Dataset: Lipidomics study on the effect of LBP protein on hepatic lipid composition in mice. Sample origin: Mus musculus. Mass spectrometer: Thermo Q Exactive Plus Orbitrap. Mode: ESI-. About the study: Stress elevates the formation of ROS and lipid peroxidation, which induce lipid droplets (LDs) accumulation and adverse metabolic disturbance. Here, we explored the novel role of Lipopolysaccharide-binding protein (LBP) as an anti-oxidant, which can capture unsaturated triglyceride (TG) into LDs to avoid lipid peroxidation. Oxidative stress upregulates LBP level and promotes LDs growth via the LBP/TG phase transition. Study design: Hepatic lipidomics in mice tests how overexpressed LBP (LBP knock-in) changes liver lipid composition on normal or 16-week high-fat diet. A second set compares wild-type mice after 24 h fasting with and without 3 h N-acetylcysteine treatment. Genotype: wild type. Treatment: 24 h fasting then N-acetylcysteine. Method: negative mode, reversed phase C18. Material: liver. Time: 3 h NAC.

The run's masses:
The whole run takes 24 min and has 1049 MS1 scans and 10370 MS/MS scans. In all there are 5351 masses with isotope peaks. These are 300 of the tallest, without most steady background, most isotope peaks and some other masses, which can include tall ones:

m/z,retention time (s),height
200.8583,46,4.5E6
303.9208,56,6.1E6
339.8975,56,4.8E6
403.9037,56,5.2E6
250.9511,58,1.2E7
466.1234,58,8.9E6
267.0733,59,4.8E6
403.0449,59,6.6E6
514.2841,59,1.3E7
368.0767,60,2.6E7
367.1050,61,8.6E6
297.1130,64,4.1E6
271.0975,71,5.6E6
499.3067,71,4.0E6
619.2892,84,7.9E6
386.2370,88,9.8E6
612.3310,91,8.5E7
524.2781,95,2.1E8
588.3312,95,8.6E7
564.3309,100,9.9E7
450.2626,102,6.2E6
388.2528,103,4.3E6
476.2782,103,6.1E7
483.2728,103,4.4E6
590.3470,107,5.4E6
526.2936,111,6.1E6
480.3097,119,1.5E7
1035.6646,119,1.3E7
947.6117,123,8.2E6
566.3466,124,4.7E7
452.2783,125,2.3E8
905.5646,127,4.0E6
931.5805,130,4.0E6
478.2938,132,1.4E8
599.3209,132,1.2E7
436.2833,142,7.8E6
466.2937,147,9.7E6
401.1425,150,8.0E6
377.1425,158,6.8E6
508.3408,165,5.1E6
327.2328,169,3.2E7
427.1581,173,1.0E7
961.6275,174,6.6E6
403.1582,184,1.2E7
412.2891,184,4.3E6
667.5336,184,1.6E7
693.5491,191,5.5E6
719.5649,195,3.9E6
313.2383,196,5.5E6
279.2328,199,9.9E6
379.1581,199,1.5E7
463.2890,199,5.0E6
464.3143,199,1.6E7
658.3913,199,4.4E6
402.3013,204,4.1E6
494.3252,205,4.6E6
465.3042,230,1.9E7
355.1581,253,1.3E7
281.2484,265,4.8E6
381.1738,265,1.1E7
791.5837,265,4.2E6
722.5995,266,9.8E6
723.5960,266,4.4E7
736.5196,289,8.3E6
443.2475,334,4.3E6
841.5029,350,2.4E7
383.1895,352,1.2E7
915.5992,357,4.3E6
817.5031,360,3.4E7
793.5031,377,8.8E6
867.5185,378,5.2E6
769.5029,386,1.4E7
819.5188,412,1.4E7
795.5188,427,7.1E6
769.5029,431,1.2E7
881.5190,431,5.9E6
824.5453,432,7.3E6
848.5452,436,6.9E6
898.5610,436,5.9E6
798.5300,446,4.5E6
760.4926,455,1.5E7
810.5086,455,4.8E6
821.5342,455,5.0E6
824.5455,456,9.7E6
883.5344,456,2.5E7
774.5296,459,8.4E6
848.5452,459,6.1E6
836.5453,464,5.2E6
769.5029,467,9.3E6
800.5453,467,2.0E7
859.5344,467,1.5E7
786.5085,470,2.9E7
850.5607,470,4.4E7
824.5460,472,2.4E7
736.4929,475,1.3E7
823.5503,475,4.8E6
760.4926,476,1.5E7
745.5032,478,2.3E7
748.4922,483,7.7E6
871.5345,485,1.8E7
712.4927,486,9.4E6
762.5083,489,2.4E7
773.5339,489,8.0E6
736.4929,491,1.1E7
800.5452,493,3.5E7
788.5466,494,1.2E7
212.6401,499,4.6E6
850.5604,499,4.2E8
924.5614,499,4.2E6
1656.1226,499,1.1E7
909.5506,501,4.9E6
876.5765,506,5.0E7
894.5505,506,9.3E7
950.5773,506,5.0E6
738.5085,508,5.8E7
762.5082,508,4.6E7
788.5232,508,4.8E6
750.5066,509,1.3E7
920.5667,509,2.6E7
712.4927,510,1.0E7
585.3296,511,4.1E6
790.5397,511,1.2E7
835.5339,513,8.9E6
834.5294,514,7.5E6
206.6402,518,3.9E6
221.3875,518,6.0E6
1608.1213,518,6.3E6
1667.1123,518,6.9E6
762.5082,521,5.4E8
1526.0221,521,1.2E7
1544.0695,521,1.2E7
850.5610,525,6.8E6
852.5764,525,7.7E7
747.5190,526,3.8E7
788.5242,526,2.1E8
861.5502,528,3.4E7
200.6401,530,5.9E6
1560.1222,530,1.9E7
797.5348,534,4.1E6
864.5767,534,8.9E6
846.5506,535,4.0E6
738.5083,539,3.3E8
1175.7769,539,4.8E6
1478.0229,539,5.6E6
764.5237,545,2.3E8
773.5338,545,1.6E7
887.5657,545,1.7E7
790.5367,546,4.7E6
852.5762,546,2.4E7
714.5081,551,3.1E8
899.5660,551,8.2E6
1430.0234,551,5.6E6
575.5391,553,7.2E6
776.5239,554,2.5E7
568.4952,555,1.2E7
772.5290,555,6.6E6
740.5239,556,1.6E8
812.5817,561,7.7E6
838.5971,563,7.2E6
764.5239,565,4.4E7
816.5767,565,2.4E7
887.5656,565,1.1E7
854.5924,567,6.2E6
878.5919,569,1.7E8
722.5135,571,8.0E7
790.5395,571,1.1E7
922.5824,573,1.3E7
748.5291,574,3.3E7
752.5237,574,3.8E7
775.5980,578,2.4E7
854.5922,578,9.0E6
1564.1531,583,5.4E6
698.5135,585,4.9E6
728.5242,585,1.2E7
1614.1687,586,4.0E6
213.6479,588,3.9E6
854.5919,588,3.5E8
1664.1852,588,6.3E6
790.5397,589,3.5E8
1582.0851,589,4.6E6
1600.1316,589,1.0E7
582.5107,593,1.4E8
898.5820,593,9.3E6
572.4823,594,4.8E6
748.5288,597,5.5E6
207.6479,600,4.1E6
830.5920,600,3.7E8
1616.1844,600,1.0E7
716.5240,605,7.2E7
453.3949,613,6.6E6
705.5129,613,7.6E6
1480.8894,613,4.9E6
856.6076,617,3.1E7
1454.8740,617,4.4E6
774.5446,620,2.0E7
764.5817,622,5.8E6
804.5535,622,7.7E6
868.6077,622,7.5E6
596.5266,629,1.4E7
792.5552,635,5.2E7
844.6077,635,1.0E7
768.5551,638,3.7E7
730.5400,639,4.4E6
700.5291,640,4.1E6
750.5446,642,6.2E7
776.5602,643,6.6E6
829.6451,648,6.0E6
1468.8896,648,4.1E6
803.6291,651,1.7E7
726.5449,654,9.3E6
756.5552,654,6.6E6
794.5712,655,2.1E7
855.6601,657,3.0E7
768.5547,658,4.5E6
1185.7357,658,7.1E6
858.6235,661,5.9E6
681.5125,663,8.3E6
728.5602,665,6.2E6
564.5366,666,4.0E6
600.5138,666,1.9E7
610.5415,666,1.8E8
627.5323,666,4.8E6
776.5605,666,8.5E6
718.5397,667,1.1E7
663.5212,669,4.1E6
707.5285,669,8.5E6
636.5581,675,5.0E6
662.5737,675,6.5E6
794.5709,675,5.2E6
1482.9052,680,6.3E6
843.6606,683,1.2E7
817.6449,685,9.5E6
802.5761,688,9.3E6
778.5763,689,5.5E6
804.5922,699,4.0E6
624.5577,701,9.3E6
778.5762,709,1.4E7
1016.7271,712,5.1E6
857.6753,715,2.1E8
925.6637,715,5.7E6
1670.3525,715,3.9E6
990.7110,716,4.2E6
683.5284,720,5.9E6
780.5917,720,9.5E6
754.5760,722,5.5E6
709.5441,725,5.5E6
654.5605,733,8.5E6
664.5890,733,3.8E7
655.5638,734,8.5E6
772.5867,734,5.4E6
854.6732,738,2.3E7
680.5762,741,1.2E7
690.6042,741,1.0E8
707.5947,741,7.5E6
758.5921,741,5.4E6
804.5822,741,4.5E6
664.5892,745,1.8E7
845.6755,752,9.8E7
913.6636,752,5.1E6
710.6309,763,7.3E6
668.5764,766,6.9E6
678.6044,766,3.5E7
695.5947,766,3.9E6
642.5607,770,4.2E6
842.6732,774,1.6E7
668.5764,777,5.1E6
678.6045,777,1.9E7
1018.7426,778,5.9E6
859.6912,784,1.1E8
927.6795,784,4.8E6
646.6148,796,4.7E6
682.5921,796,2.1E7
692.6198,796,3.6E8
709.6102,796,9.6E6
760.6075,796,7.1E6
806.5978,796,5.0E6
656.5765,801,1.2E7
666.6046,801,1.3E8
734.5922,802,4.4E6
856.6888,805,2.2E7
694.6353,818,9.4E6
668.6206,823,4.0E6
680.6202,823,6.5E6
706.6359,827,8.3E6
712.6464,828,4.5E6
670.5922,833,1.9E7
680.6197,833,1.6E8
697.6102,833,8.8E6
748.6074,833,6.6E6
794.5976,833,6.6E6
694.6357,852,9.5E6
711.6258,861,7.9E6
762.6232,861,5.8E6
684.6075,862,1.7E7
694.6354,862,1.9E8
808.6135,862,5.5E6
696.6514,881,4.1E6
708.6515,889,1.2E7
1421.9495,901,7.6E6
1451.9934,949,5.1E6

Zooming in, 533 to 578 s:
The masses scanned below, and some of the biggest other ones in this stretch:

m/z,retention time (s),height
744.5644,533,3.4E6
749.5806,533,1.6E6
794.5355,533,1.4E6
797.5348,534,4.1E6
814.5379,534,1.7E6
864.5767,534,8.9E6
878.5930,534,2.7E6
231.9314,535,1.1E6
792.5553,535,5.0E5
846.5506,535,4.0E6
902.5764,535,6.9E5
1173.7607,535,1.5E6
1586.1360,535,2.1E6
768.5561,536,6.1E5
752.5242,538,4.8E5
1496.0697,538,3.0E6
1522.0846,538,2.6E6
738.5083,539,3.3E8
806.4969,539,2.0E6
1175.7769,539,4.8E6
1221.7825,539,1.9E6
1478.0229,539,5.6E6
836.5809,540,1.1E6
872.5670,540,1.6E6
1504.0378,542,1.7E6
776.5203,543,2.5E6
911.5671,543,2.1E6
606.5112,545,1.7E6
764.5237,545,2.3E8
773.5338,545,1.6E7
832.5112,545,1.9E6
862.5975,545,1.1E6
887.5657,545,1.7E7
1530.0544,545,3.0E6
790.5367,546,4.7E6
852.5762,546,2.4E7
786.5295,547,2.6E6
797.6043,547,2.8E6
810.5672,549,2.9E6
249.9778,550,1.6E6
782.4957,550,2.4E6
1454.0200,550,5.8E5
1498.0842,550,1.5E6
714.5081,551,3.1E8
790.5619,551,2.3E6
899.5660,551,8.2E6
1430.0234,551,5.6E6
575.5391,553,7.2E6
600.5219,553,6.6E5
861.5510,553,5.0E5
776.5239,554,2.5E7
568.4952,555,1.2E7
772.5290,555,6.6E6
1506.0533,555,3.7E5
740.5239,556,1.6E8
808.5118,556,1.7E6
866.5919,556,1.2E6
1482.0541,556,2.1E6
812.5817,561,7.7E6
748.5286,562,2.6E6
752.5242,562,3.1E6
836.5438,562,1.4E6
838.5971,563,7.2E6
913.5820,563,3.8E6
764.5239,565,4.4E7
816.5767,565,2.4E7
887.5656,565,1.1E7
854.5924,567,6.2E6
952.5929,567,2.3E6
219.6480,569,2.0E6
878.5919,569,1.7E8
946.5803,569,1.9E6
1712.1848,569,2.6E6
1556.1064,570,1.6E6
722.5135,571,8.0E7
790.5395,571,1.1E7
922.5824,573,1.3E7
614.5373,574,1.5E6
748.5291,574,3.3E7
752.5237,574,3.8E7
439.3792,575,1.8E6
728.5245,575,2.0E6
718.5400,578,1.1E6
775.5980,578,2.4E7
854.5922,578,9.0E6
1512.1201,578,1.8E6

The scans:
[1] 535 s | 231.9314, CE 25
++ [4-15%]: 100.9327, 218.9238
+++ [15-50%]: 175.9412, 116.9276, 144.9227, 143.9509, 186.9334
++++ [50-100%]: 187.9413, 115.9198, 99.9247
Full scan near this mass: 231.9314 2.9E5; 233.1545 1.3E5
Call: Likely inorganic or metal-containing ion. Estimated probability 0.80.

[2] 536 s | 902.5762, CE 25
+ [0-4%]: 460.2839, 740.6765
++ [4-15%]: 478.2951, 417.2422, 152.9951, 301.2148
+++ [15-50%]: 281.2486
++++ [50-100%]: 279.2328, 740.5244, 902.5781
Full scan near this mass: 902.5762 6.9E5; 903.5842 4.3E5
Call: Likely formula C47H86NO13P ([M-H]-, ion C47H85NO13P-). Estimated probability 0.85. Likely class: Glycerophospholipids.
Fragment ions:
  m/z 902.5781 precursor
  m/z 740.5244 C41H75NO8P-
  m/z 478.2951 C30H40NO4-
  m/z 417.2422 C28H33O3-
  m/z 281.2486 C18H33O2-
  m/z 279.2328 C18H31O2-
  m/z 152.9951 C3H6O5P-
Chance of each structure for C47H86NO13P [M-H]-:
  CCCCCC=CCC=CCCCCCCCC(=O)OC(COC(=O)CCCCCCCC=CCCCCCCCC)COP(=O)(O)OCCNCC1(O)OCC(O)C(O)C1O (in silico) 0.19
  something else 0.81

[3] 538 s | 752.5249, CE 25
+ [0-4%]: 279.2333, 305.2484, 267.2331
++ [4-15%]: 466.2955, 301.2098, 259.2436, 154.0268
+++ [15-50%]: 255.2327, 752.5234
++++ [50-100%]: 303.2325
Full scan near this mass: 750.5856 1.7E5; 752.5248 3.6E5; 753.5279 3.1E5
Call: Likely formula C42H76NO8P ([M-H]-, ion C42H75NO8P-). Estimated probability 0.97. Likely class: Glycerophospholipids.
Fragment ions:
  m/z 752.5234 precursor
  m/z 303.2325 C20H31O2-
  m/z 259.2436 C19H31-
  m/z 255.2327 C16H31O2-
  m/z 154.0268 C3H9NO4P-
Chance of each structure for C42H76NO8P [M-H]-:
  CCCCCC=CCC=CCC=CCC=CCCCC(=O)OC(COC(=O)CCCCCCCCCCCCCCC)COP(=O)(O)OCCNC 0.21
  CCC=CCC=CCC=CCC=CCCCCCCC(=O)OCC(COP(=O)(O)OCCNC)OC(=O)CCCCCCCCCCCCCCC 0.14
  CCC=CCC=CCC=CCCCCCCCC(=O)OCC(COP(=O)(O)OCCNC)OC(=O)CCCCCCCC=CCCCCCCCC 0.05
  something else 0.60

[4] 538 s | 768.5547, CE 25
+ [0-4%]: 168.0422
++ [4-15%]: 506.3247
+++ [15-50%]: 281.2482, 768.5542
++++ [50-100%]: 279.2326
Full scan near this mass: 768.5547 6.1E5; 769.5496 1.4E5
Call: Likely formula C43H80NO8P ([M-H]-, ion C43H79NO8P-). Estimated probability 0.99. Likely class: Glycerophospholipids.
Fragment ions:
  m/z 768.5542 precursor
  m/z 506.3247 C25H49NO7P-
  m/z 281.2482 C18H33O2-
  m/z 279.2326 C18H31O2-
Chance of each structure for C43H80NO8P [M-H]-:
  PE-NMe2(18:2(9Z,12Z)/18:1(9Z)), CCCCCC=CCC=CCCCCCCCC(=O)OCC(COP(=O)(O)OCCN(C)C)OC(=O)CCCCCCCC=CCCCCCCCC 0.14
  PE-NMe2(18:1(9Z)/18:2(9Z,12Z)), CCCCCC=CCC=CCCCCCCCC(=O)OC(COC(=O)CCCCCCCC=CCCCCCCCC)COP(=O)(O)OCCN(C)C 0.03
  something else 0.83

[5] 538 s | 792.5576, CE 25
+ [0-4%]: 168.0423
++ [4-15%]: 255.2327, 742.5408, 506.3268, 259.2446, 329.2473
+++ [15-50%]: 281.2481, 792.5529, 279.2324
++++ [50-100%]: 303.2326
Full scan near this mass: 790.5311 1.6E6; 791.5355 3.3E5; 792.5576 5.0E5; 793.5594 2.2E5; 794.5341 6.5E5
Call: The ion is C45H79NO8P-. Estimated probability 1.00. Likely class: Glycerophospholipids.
Fragment ions:
  m/z 792.5529 precursor
  m/z 742.5408 C41H77NO8P-
  m/z 303.2326 C20H31O2-
  m/z 281.2481 C18H33O2-
  m/z 279.2324 C18H31O2-
  m/z 255.2327 C16H31O2-

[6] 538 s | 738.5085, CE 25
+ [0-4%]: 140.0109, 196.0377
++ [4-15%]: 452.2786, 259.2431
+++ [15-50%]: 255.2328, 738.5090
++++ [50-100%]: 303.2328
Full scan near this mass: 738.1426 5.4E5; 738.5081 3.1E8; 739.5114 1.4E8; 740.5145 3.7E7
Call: phosphatidylethanolamine; PE 16:0_20:4; C41H74NO8P; [M-H]-. Chain lengths come from the fragments; sn-positions and double-bond positions are open.
Fragment ions:
  m/z 738.5090 precursor
  m/z 452.2786 C21H43NO7P-
  m/z 303.2328 C20H31O2-
  m/z 259.2431 C19H31-
  m/z 255.2328 C16H31O2-

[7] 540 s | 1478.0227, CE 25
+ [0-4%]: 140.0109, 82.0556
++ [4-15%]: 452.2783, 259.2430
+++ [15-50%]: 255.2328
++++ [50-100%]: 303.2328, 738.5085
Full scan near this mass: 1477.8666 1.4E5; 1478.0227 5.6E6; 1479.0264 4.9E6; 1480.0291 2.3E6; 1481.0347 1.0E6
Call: Appears at about the same time as scan 6, and the two masses fit one molecule, C41H74NO8P, as [M-H]- there and [2M-H]- here. So this ion is probably C82H147N2O16P2-.
Fragment ions:
  m/z 452.2783 C21H43NO7P-
  m/z 303.2328 C20H31O2-
  m/z 259.2430 C19H31-
  m/z 255.2328 C16H31O2-

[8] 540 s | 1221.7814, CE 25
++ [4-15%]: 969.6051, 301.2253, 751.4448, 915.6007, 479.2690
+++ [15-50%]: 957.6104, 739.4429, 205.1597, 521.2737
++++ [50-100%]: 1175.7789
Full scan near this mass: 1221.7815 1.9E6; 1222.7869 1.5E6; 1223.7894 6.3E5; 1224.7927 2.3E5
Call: The ion is C74H109O14-. Estimated probability 0.98. Likely class: Carboxylic acids and derivatives.
Fragment ions:
  m/z 1175.7789 C73H107O12-
  m/z 957.6104 C58H85O11-
  m/z 915.6007 C56H83O10-
  m/z 739.4429 C43H63O10-
  m/z 205.1597 C14H21O-

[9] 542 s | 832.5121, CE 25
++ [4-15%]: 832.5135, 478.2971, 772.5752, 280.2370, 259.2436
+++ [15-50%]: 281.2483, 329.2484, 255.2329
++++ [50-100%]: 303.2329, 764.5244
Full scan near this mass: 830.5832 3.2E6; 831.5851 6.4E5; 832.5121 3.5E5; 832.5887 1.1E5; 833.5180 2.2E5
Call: Likely the lipid PE 38:5 (C43H76NO8P, [M-H+HCOONa]-). This ion alone may not settle the call. Estimated probability 0.84.
Fragment ions:
  m/z 832.5135 precursor
  m/z 764.5244 C43H75NO8P-
  m/z 329.2484 C22H33O2-
  m/z 303.2329 C20H31O2-
  m/z 281.2483 C18H33O2-
  m/z 259.2436 C19H31-
  m/z 255.2329 C16H31O2-

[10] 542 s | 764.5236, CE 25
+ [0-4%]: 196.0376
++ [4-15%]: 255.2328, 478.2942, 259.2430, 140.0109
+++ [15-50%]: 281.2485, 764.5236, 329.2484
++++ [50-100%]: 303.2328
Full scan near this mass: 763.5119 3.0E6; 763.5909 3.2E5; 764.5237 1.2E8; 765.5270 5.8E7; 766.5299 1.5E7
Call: Comes out with scan 9, and together they fit one molecule, C43H76NO8P, as [M-H+HCOONa]- there and [M-H]- here. phosphatidylethanolamine; PE 18:1_20:4; C43H76NO8P; [M-H]-. Double-bond positions are not determined.
Fragment ions:
  m/z 764.5236 precursor
  m/z 478.2942 C23H45NO7P-
  m/z 329.2484 C22H33O2-
  m/z 303.2328 C20H31O2-
  m/z 281.2485 C18H33O2-
  m/z 259.2430 C19H31-
  m/z 255.2328 C16H31O2-
  m/z 140.0109 C2H7NO4P-

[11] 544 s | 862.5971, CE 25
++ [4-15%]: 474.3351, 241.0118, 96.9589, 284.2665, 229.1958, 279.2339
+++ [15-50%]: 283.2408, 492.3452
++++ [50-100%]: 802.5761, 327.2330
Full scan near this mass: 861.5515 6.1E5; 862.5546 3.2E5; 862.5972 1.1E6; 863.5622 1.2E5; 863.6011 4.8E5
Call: Likely formula C48H84NO7P ([M+HCOO]-, ion C49H85NO9P-). Estimated probability 0.95. Likely class: Glycerophospholipids.
Fragment ions:
  m/z 802.5761 C47H81NO7P-
  m/z 492.3452 C25H51NO6P-
  m/z 474.3351 C25H49NO5P-
  m/z 327.2330 C22H31O2-
  m/z 241.0118 C6H10O8P-
  m/z 229.1958 C17H25-

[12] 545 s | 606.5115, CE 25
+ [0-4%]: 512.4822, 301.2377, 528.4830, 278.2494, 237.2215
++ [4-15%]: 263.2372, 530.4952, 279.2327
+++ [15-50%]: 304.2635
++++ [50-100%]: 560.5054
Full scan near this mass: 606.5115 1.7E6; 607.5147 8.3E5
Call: The ion is C37H68NO5-. Estimated probability 1.00. Likely class: Sphingolipids.
Fragment ions:
  m/z 560.5054 C36H66NO3-
  m/z 530.4952 C35H64NO2-
  m/z 304.2635 C20H34NO-
  m/z 279.2327 C18H31O2-
  m/z 263.2372 C18H31O-

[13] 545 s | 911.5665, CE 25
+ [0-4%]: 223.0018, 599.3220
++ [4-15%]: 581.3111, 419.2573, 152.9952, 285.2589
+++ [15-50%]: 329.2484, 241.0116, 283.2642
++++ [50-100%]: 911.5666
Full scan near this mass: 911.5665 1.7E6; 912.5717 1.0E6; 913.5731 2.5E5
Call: Lipid: PI 18:0_22:5 (C49H85O13P, [M-H]-).
Fragment ions:
  m/z 911.5666 precursor
  m/z 419.2573 C21H40O6P-
  m/z 329.2484 C22H33O2-
  m/z 285.2589 C21H33-
  m/z 283.2642 C18H35O2-
  m/z 241.0116 C6H10O8P-
  m/z 223.0018 C6H8O7P-
  m/z 152.9952 C3H6O5P-

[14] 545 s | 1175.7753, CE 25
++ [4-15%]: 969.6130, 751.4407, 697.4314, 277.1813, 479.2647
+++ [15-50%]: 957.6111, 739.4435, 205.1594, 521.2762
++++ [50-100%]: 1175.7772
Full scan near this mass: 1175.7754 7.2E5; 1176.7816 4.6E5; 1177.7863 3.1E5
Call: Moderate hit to Antioxidant 1010, C(C)(C)(C)c1cc(CCC(=O)OCC(COC(=O)CCc2cc(C(C)(C)C)c(O)c(C(C)(C)C)c2)(COC(=O)CCc2cc(C(C)(C)C)c(O)c(C(C)(C)C)c2)COC(=O)CCc2cc(C(C)(C)C)c(O)c(C(C)(C)C)c2)cc(C(C)(C)C)c1O; C73H108O12 as [M-H]-. The formula is firmer than the structure. Class: Organic acids and derivatives / Carboxylic acids and derivatives.
Fragment ions:
  m/z 1175.7772 precursor
  m/z 957.6111 C58H85O11-
  m/z 751.4407 C44H63O10-
  m/z 739.4435 C43H63O10-
  m/z 697.4314 C41H61O9-
  m/z 277.1813 C17H25O3-
  m/z 205.1594 C14H21O-

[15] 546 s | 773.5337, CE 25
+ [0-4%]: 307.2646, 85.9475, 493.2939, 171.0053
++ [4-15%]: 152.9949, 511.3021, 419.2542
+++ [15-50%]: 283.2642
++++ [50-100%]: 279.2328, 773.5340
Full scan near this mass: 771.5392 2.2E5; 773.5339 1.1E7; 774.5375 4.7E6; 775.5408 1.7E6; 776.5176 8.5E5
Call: phosphatidylglycerol (or its isomer BMP); PG 18:0_18:2; C42H79O10P; [M-H]-. Double-bond positions are not determined.
Fragment ions:
  m/z 773.5340 precursor
  m/z 283.2642 C18H35O2-
  m/z 279.2328 C18H31O2-
  m/z 152.9949 C3H6O5P-

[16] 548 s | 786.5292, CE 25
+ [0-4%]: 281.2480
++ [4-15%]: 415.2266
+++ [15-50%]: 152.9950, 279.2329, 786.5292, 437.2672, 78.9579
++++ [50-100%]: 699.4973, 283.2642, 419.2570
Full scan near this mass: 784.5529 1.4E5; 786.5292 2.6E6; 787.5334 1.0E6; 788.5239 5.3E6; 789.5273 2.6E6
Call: Level 3: PS 18:0_18:2 | C42H78NO10P | [M-H]-.
Fragment ions:
  m/z 786.5292 precursor
  m/z 699.4973 C39H72O8P-
  m/z 437.2672 C21H42O7P-
  m/z 419.2570 C21H40O6P-
  m/z 415.2266 C28H31O3-
  m/z 283.2642 C18H35O2-
  m/z 279.2329 C18H31O2-
  m/z 152.9950 C3H6O5P-

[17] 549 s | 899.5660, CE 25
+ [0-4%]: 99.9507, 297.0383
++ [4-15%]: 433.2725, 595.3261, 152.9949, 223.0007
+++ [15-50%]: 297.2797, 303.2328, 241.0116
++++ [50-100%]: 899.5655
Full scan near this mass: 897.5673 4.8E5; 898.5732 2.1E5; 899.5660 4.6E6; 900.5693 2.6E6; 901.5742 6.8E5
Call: PI 19:0_20:4, C48H85O13P, [M-H]-; phosphatidylinositol by its class-specific fragments.
Fragment ions:
  m/z 899.5655 precursor
  m/z 595.3261 C28H52O11P-
  m/z 433.2725 C22H42O6P-
  m/z 303.2328 C20H31O2-
  m/z 297.2797 C19H37O2-
  m/z 297.0383 C9H14O9P-
  m/z 241.0116 C6H10O8P-
  m/z 223.0007 C6H8O7P-
  m/z 152.9949 C3H6O5P-

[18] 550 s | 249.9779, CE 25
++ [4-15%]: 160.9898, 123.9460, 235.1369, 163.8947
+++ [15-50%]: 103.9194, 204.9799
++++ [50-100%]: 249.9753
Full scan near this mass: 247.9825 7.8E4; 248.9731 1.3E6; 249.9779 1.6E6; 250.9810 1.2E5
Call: Likely inorganic or metal-containing ion. Estimated probability 0.80.

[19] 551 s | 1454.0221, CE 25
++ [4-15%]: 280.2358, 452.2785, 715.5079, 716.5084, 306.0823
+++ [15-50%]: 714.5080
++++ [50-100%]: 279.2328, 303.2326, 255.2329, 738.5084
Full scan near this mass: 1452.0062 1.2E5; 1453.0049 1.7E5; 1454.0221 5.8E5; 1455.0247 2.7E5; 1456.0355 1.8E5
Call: The ion is C80H147N2O16P2-. Estimated probability 0.92. Likely class: Glycerophospholipids. This ion alone may not settle the call.
Fragment ions:
  m/z 452.2785 C21H43NO7P-
  m/z 303.2326 C20H31O2-
  m/z 279.2328 C18H31O2-
  m/z 255.2329 C16H31O2-

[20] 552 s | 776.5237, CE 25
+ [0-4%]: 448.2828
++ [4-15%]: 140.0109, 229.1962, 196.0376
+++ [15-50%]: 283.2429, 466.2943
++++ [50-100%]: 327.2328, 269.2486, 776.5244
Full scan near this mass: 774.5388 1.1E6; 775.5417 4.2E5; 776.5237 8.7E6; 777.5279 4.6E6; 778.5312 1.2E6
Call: Lipid: PE 17:0_22:6 (C44H76NO8P, [M-H]-). Double-bond positions are not determined.
Fragment ions:
  m/z 776.5244 precursor
  m/z 466.2943 C22H45NO7P-
  m/z 327.2328 C22H31O2-
  m/z 283.2429 C21H31-
  m/z 269.2486 C17H33O2-
  m/z 229.1962 C17H25-
  m/z 196.0376 C5H11NO5P-
  m/z 140.0109 C2H7NO4P-

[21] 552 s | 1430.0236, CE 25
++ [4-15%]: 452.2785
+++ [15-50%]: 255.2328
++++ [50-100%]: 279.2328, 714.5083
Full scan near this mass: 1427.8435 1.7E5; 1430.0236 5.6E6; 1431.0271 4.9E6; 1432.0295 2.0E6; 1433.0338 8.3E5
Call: The ion is C78H147N2O16P2-. Estimated probability 0.98. Likely class: Glycerophospholipids. This ion alone may not settle the call.
Fragment ions:
  m/z 452.2785 C21H43NO7P-
  m/z 279.2328 C18H31O2-
  m/z 255.2328 C16H31O2-

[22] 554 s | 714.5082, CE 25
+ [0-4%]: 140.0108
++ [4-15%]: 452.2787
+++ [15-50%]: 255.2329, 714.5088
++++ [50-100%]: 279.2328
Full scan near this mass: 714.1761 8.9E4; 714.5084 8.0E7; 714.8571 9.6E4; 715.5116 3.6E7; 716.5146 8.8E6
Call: Level 3: PE 16:0_18:2 | C39H74NO8P | [M-H]-. Double-bond positions are not determined.
Fragment ions:
  m/z 714.5088 precursor
  m/z 452.2787 C21H43NO7P-
  m/z 279.2328 C18H31O2-
  m/z 255.2329 C16H31O2-

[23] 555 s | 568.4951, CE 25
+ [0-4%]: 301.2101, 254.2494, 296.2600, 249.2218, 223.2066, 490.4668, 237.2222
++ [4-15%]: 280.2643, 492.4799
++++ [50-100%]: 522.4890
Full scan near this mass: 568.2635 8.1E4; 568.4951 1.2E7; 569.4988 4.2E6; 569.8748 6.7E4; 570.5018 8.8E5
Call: The ion is C34H66NO5-. Estimated probability 1.00. Likely class: Sphingolipids.
Fragment ions:
  m/z 522.4890 C33H64NO3-
  m/z 280.2643 C18H34NO-

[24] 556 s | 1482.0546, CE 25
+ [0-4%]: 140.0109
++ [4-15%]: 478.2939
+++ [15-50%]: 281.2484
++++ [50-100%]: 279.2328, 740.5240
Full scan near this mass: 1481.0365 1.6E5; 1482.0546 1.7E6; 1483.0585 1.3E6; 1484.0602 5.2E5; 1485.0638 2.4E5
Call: The ion is C82H151N2O16P2-. Estimated probability 0.98. Likely class: Glycerophospholipids. This ion alone may not settle the call.
Fragment ions:
  m/z 478.2939 C23H45NO7P-
  m/z 281.2484 C18H33O2-
  m/z 279.2328 C18H31O2-

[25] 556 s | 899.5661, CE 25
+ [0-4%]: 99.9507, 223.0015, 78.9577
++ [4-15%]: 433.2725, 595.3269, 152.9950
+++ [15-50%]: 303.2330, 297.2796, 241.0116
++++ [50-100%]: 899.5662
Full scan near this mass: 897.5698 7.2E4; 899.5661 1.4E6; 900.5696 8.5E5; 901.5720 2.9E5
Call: Level 3: PI 19:0_20:4 | C48H85O13P | [M-H]-. Double-bond positions are not determined.
Fragment ions:
  m/z 899.5662 precursor
  m/z 433.2725 C22H42O6P-
  m/z 303.2330 C20H31O2-
  m/z 297.2796 C19H37O2-
  m/z 241.0116 C6H10O8P-
  m/z 223.0015 C6H8O7P-
  m/z 152.9950 C3H6O5P-

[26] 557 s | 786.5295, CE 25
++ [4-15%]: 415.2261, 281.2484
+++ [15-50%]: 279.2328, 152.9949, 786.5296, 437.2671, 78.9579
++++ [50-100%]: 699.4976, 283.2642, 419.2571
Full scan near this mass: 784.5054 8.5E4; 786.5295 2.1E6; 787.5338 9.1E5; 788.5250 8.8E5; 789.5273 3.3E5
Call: phosphatidylserine; PS 18:0_18:2; C42H78NO10P; [M-H]-. Double-bond positions are not determined.
Fragment ions:
  m/z 786.5296 precursor
  m/z 699.4976 C39H72O8P-
  m/z 437.2671 C21H42O7P-
  m/z 419.2571 C21H40O6P-
  m/z 415.2261 C21H36O6P-
  m/z 283.2642 C18H35O2-
  m/z 281.2484 C18H33O2-
  m/z 279.2328 C18H31O2-
  m/z 152.9949 C3H6O5P-

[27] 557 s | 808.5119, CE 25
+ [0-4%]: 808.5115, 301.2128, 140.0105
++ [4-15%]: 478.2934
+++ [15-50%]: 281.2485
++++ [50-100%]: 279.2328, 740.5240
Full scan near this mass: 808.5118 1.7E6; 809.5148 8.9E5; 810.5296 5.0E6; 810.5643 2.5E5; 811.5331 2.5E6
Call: Ion formula probably C42H76NNaO10P-. Estimated probability 0.89. Likely class: Glycerophospholipids. This ion alone may not settle the call.
Fragment ions:
  m/z 808.5115 precursor
  m/z 740.5240 C41H75NO8P-
  m/z 478.2934 C23H45NO7P-
  m/z 281.2485 C18H33O2-
  m/z 279.2328 C18H31O2-

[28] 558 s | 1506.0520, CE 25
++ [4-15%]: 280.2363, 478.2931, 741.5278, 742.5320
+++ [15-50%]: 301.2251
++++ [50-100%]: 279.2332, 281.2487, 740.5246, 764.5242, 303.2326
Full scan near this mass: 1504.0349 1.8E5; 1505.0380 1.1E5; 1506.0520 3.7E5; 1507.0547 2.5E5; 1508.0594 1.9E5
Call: Ion formula probably C84H151N2O16P2-.
Fragment ions:
  m/z 478.2931 C23H45NO7P-
  m/z 303.2326 C20H31O2-
  m/z 281.2487 C18H33O2-
  m/z 279.2332 C18H31O2-

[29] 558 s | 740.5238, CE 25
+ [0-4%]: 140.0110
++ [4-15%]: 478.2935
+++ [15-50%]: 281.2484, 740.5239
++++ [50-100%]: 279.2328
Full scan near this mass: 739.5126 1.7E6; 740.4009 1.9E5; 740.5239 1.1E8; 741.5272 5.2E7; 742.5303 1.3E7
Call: PE 18:1_18:2, C41H76NO8P, [M-H]-; phosphatidylethanolamine by its class-specific fragments. Double-bond positions are not determined.
Fragment ions:
  m/z 740.5239 precursor
  m/z 478.2935 C23H45NO7P-
  m/z 281.2484 C18H33O2-
  m/z 279.2328 C18H31O2-

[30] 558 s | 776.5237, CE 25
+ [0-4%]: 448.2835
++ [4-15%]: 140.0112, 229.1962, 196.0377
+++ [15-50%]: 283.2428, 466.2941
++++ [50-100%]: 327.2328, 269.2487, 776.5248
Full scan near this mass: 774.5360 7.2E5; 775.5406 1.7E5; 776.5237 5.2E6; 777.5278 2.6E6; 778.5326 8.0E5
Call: phosphatidylethanolamine; PE 17:0_22:6; C44H76NO8P; [M-H]-.
Fragment ions:
  m/z 776.5248 precursor
  m/z 466.2941 C22H45NO7P-
  m/z 327.2328 C22H31O2-
  m/z 283.2428 C21H31-
  m/z 269.2487 C17H33O2-
  m/z 229.1962 C17H25-
  m/z 196.0377 C5H11NO5P-
  m/z 140.0112 C2H7NO4P-

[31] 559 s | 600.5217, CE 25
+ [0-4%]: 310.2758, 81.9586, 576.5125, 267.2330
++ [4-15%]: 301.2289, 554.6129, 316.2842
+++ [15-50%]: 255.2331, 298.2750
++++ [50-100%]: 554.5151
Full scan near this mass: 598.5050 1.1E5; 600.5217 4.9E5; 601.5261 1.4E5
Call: The ion is C35H70NO6-. Estimated probability 1.00. Likely class: Sphingolipids.
Fragment ions:
  m/z 554.5151 C34H68NO4-
  m/z 298.2750 C18H36NO2-
  m/z 255.2331 C16H31O2-

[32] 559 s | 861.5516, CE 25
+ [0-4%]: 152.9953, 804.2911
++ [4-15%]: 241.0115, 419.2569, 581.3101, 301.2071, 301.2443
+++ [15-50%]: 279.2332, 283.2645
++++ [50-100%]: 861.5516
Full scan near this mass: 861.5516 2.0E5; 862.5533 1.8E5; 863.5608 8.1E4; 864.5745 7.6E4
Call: phosphatidylinositol; PI 18:0_18:2; C45H83O13P; [M-H]-.
Fragment ions:
  m/z 861.5516 precursor
  m/z 581.3101 C27H50O11P-
  m/z 419.2569 C21H40O6P-
  m/z 283.2645 C18H35O2-
  m/z 279.2332 C18H31O2-
  m/z 241.0115 C6H10O8P-
  m/z 152.9953 C3H6O5P-

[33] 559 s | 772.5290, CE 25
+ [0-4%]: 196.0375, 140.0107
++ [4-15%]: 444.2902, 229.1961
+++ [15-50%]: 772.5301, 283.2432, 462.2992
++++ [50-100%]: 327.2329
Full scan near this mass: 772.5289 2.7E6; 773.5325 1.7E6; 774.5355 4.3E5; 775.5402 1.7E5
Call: Likely formula C45H76NO7P ([M-H]-, ion C45H75NO7P-). Estimated probability 0.99. Likely class: Glycerophospholipids.
Fragment ions:
  m/z 772.5301 precursor
  m/z 462.2992 C23H45NO6P-
  m/z 327.2329 C22H31O2-
  m/z 283.2432 C21H31-
  m/z 229.1961 C17H25-

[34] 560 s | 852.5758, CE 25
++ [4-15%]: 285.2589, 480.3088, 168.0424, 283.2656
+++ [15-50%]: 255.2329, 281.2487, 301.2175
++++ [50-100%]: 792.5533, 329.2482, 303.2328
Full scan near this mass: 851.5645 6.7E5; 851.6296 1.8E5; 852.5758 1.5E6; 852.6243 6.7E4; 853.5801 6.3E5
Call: Lipid: PC 38:5 (C46H82NO8P, [M+HCOO]-).
Fragment ions:
  m/z 792.5533 C45H79NO8P-
  m/z 480.3088 C23H47NO7P-
  m/z 329.2482 C22H33O2-
  m/z 303.2328 C20H31O2-
  m/z 301.2175 C20H29O2-
  m/z 285.2589 C21H33-
  m/z 281.2487 C18H33O2-
  m/z 255.2329 C16H31O2-
  m/z 168.0424 C4H11NO4P-

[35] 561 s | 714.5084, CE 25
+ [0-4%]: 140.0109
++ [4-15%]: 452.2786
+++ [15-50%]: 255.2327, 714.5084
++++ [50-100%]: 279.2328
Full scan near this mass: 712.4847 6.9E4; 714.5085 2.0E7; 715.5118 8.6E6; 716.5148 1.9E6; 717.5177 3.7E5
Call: Lipid: PE 16:0_18:2 (C39H74NO8P, [M-H]-). Chain lengths come from the fragments; sn-positions and double-bond positions are open.
Fragment ions:
  m/z 714.5084 precursor
  m/z 452.2786 C21H43NO7P-
  m/z 279.2328 C18H31O2-
  m/z 255.2327 C16H31O2-

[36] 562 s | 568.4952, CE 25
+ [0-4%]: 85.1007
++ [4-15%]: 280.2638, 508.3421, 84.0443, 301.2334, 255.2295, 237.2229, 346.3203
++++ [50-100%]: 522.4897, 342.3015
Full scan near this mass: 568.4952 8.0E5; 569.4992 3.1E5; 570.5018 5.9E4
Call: The ion is C34H66NO5-. Estimated probability 1.00. Likely class: Sphingolipids.
Fragment ions:
  m/z 522.4897 C33H64NO3-
  m/z 342.3015 C20H40NO3-
  m/z 280.2638 C18H34NO-
  m/z 237.2229 C16H29O-

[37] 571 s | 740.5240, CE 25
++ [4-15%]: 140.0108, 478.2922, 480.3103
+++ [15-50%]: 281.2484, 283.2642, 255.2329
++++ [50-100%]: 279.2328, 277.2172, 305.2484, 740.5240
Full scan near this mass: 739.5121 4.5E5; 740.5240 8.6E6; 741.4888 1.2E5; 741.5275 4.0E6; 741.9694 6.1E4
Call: Fragments are those of a phosphatidylethanolamine. Mass fits PE 36:3, C41H76NO8P, as [M-H]-. Only the total of carbons and double bonds is known.
Fragment ions:
  m/z 740.5240 precursor
  m/z 480.3103 C23H47NO7P-
  m/z 478.2922 C23H45NO7P-
  m/z 305.2484 C20H33O2-
  m/z 283.2642 C18H35O2-
  m/z 281.2484 C18H33O2-
  m/z 279.2328 C18H31O2-
  m/z 277.2172 C18H29O2-
  m/z 255.2329 C16H31O2-
  m/z 140.0108 C2H7NO4P-

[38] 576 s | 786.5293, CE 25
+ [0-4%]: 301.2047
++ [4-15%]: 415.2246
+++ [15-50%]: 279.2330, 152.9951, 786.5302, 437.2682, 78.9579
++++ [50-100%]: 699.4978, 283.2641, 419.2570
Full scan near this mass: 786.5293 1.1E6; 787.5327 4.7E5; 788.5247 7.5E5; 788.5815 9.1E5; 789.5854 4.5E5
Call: Lipid: PS 18:0_18:2 (C42H78NO10P, [M-H]-). Chain lengths come from the fragments; sn-positions and double-bond positions are open.
Fragment ions:
  m/z 786.5302 precursor
  m/z 699.4978 C39H72O8P-
  m/z 437.2682 C21H42O7P-
  m/z 419.2570 C21H40O6P-
  m/z 415.2246 C21H36O6P-
  m/z 283.2641 C18H35O2-
  m/z 279.2330 C18H31O2-
  m/z 152.9951 C3H6O5P-

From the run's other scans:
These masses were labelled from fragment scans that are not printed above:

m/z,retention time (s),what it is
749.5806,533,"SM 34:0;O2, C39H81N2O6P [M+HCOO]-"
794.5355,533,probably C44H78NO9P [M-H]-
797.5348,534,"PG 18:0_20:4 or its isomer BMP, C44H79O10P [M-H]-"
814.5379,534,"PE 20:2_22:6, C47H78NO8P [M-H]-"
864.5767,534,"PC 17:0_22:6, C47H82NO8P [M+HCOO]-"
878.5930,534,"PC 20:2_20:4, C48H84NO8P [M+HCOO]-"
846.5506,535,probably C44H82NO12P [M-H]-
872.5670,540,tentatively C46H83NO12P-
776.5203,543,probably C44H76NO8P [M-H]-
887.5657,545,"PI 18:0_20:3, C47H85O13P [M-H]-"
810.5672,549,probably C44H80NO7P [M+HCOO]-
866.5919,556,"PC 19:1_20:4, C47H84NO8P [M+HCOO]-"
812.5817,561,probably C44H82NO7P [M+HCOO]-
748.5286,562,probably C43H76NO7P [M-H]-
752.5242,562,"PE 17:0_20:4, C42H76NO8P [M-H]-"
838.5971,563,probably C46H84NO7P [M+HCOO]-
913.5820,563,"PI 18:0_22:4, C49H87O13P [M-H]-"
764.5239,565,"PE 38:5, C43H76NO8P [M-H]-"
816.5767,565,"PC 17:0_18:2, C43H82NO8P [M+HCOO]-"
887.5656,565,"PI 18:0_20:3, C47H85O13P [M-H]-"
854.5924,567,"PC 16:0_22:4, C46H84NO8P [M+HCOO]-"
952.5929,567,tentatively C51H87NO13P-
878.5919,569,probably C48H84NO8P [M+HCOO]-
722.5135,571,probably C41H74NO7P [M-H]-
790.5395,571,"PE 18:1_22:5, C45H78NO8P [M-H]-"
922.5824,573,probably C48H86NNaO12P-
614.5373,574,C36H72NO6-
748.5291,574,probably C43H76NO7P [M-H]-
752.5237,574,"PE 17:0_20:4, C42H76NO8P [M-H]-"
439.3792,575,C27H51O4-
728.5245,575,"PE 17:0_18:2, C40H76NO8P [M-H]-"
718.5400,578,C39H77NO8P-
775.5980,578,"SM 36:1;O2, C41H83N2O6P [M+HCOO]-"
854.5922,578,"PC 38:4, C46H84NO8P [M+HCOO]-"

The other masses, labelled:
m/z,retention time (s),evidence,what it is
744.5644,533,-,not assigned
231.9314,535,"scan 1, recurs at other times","probably an inorganic or metal-containing ion (perhaps background, or a peak's tail)"
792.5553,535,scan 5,C45H79NO8P-
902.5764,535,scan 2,probably C47H86NO13P [M-H]-
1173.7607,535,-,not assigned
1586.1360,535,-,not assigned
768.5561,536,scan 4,probably C43H80NO8P [M-H]-
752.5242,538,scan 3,probably C42H76NO8P [M-H]-
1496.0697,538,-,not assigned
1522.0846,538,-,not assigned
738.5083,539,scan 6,"PE 16:0_20:4, C41H74NO8P [M-H]-"
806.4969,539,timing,probably [M-H+HCOONa]- of the molecule that gives 738.5083 (PE 16:0_20:4)
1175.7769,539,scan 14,"tentatively Antioxidant 1010 or an isomer, C73H108O12 [M-H]-, usually a lab contaminant"
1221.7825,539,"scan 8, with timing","probably [M+HCOO]- of the molecule that gives 1175.7769 (tentatively Antioxidant 1010 or an isomer), usually a lab contaminant"
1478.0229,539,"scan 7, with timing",probably [2M-H]- of the molecule that gives 738.5083 (PE 16:0_20:4)
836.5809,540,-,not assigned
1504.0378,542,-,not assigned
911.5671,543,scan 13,"PI 18:0_22:5, C49H85O13P [M-H]-"
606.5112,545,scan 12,C37H68NO5-
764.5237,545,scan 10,"PE 18:1_20:4, C43H76NO8P [M-H]-"
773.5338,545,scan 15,"PG 18:0_18:2 or its isomer BMP, C42H79O10P [M-H]-"
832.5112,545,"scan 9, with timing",probably [M-H+HCOONa]- of the molecule that gives 764.5237 (PE 18:1_20:4)
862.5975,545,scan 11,probably C48H84NO7P [M+HCOO]-
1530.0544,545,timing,probably [2M-H]- of the molecule that gives 764.5237 (PE 18:1_20:4)
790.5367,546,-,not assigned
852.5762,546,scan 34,"PC 38:5, C46H82NO8P [M+HCOO]-"
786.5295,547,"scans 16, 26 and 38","PS 18:0_18:2, C42H78NO10P [M-H]-"
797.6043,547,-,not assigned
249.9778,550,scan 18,probably an inorganic or metal-containing ion
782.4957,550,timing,probably [M-H+HCOONa]- of the molecule that gives 714.5081 (PE 16:0_18:2)
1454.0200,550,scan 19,probably C80H147N2O16P2-
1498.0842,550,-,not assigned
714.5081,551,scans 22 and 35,"PE 16:0_18:2, C39H74NO8P [M-H]-"
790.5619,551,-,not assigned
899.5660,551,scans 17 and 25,"PI 19:0_20:4, C48H85O13P [M-H]-"
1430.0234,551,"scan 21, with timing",probably [2M-H]- of the molecule that gives 714.5081 (PE 16:0_18:2)
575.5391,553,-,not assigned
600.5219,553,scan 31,C35H70NO6-
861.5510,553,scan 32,"PI 18:0_18:2, C45H83O13P [M-H]-"
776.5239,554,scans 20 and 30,"PE 17:0_22:6, C44H76NO8P [M-H]-"
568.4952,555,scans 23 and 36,C34H66NO5-
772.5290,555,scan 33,probably C45H76NO7P [M-H]-
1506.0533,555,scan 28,tentatively C84H151N2O16P2-
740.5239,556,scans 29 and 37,"PE 18:1_18:2, C41H76NO8P [M-H]-"
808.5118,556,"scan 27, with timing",probably [M-H+HCOONa]- of the molecule that gives 740.5239 (PE 18:1_18:2)
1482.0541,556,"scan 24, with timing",probably [2M-H]- of the molecule that gives 740.5239 (PE 18:1_18:2)
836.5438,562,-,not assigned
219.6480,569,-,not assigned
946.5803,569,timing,probably [M+HCOO+HCOONa]- of the molecule that gives 878.5919 (C48H84NO8P)
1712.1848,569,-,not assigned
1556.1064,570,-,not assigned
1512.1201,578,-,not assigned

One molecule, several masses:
- At 539 s, 3 masses probably come from one molecule, PE 16:0_20:4 (C41H74NO8P): 738.5083 [M-H]-, 806.4969 [M-H+HCOONa]- and 1478.0229 [2M-H]-.
- At 539 s, 2 masses probably come from one molecule, tentatively Antioxidant 1010 or an isomer (C73H108O12), usually a lab contaminant: 1175.7769 [M-H]- and 1221.7825 [M+HCOO]-.
- At 545 s, 3 masses probably come from one molecule, PE 18:1_20:4 (C43H76NO8P): 764.5237 [M-H]-, 832.5112 [M-H+HCOONa]- and 1530.0544 [2M-H]-.
- At 551 s, 3 masses probably come from one molecule, PE 16:0_18:2 (C39H74NO8P): 714.5081 [M-H]-, 782.4957 [M-H+HCOONa]- and 1430.0234 [2M-H]-.
- At 556 s, 3 masses probably come from one molecule, PE 18:1_18:2 (C41H76NO8P): 740.5239 [M-H]-, 808.5118 [M-H+HCOONa]- and 1482.0541 [2M-H]-.
- At 569 s, 2 masses probably come from one molecule, C48H84NO8P: 878.5919 [M+HCOO]- and 946.5803 [M+HCOO+HCOONa]-.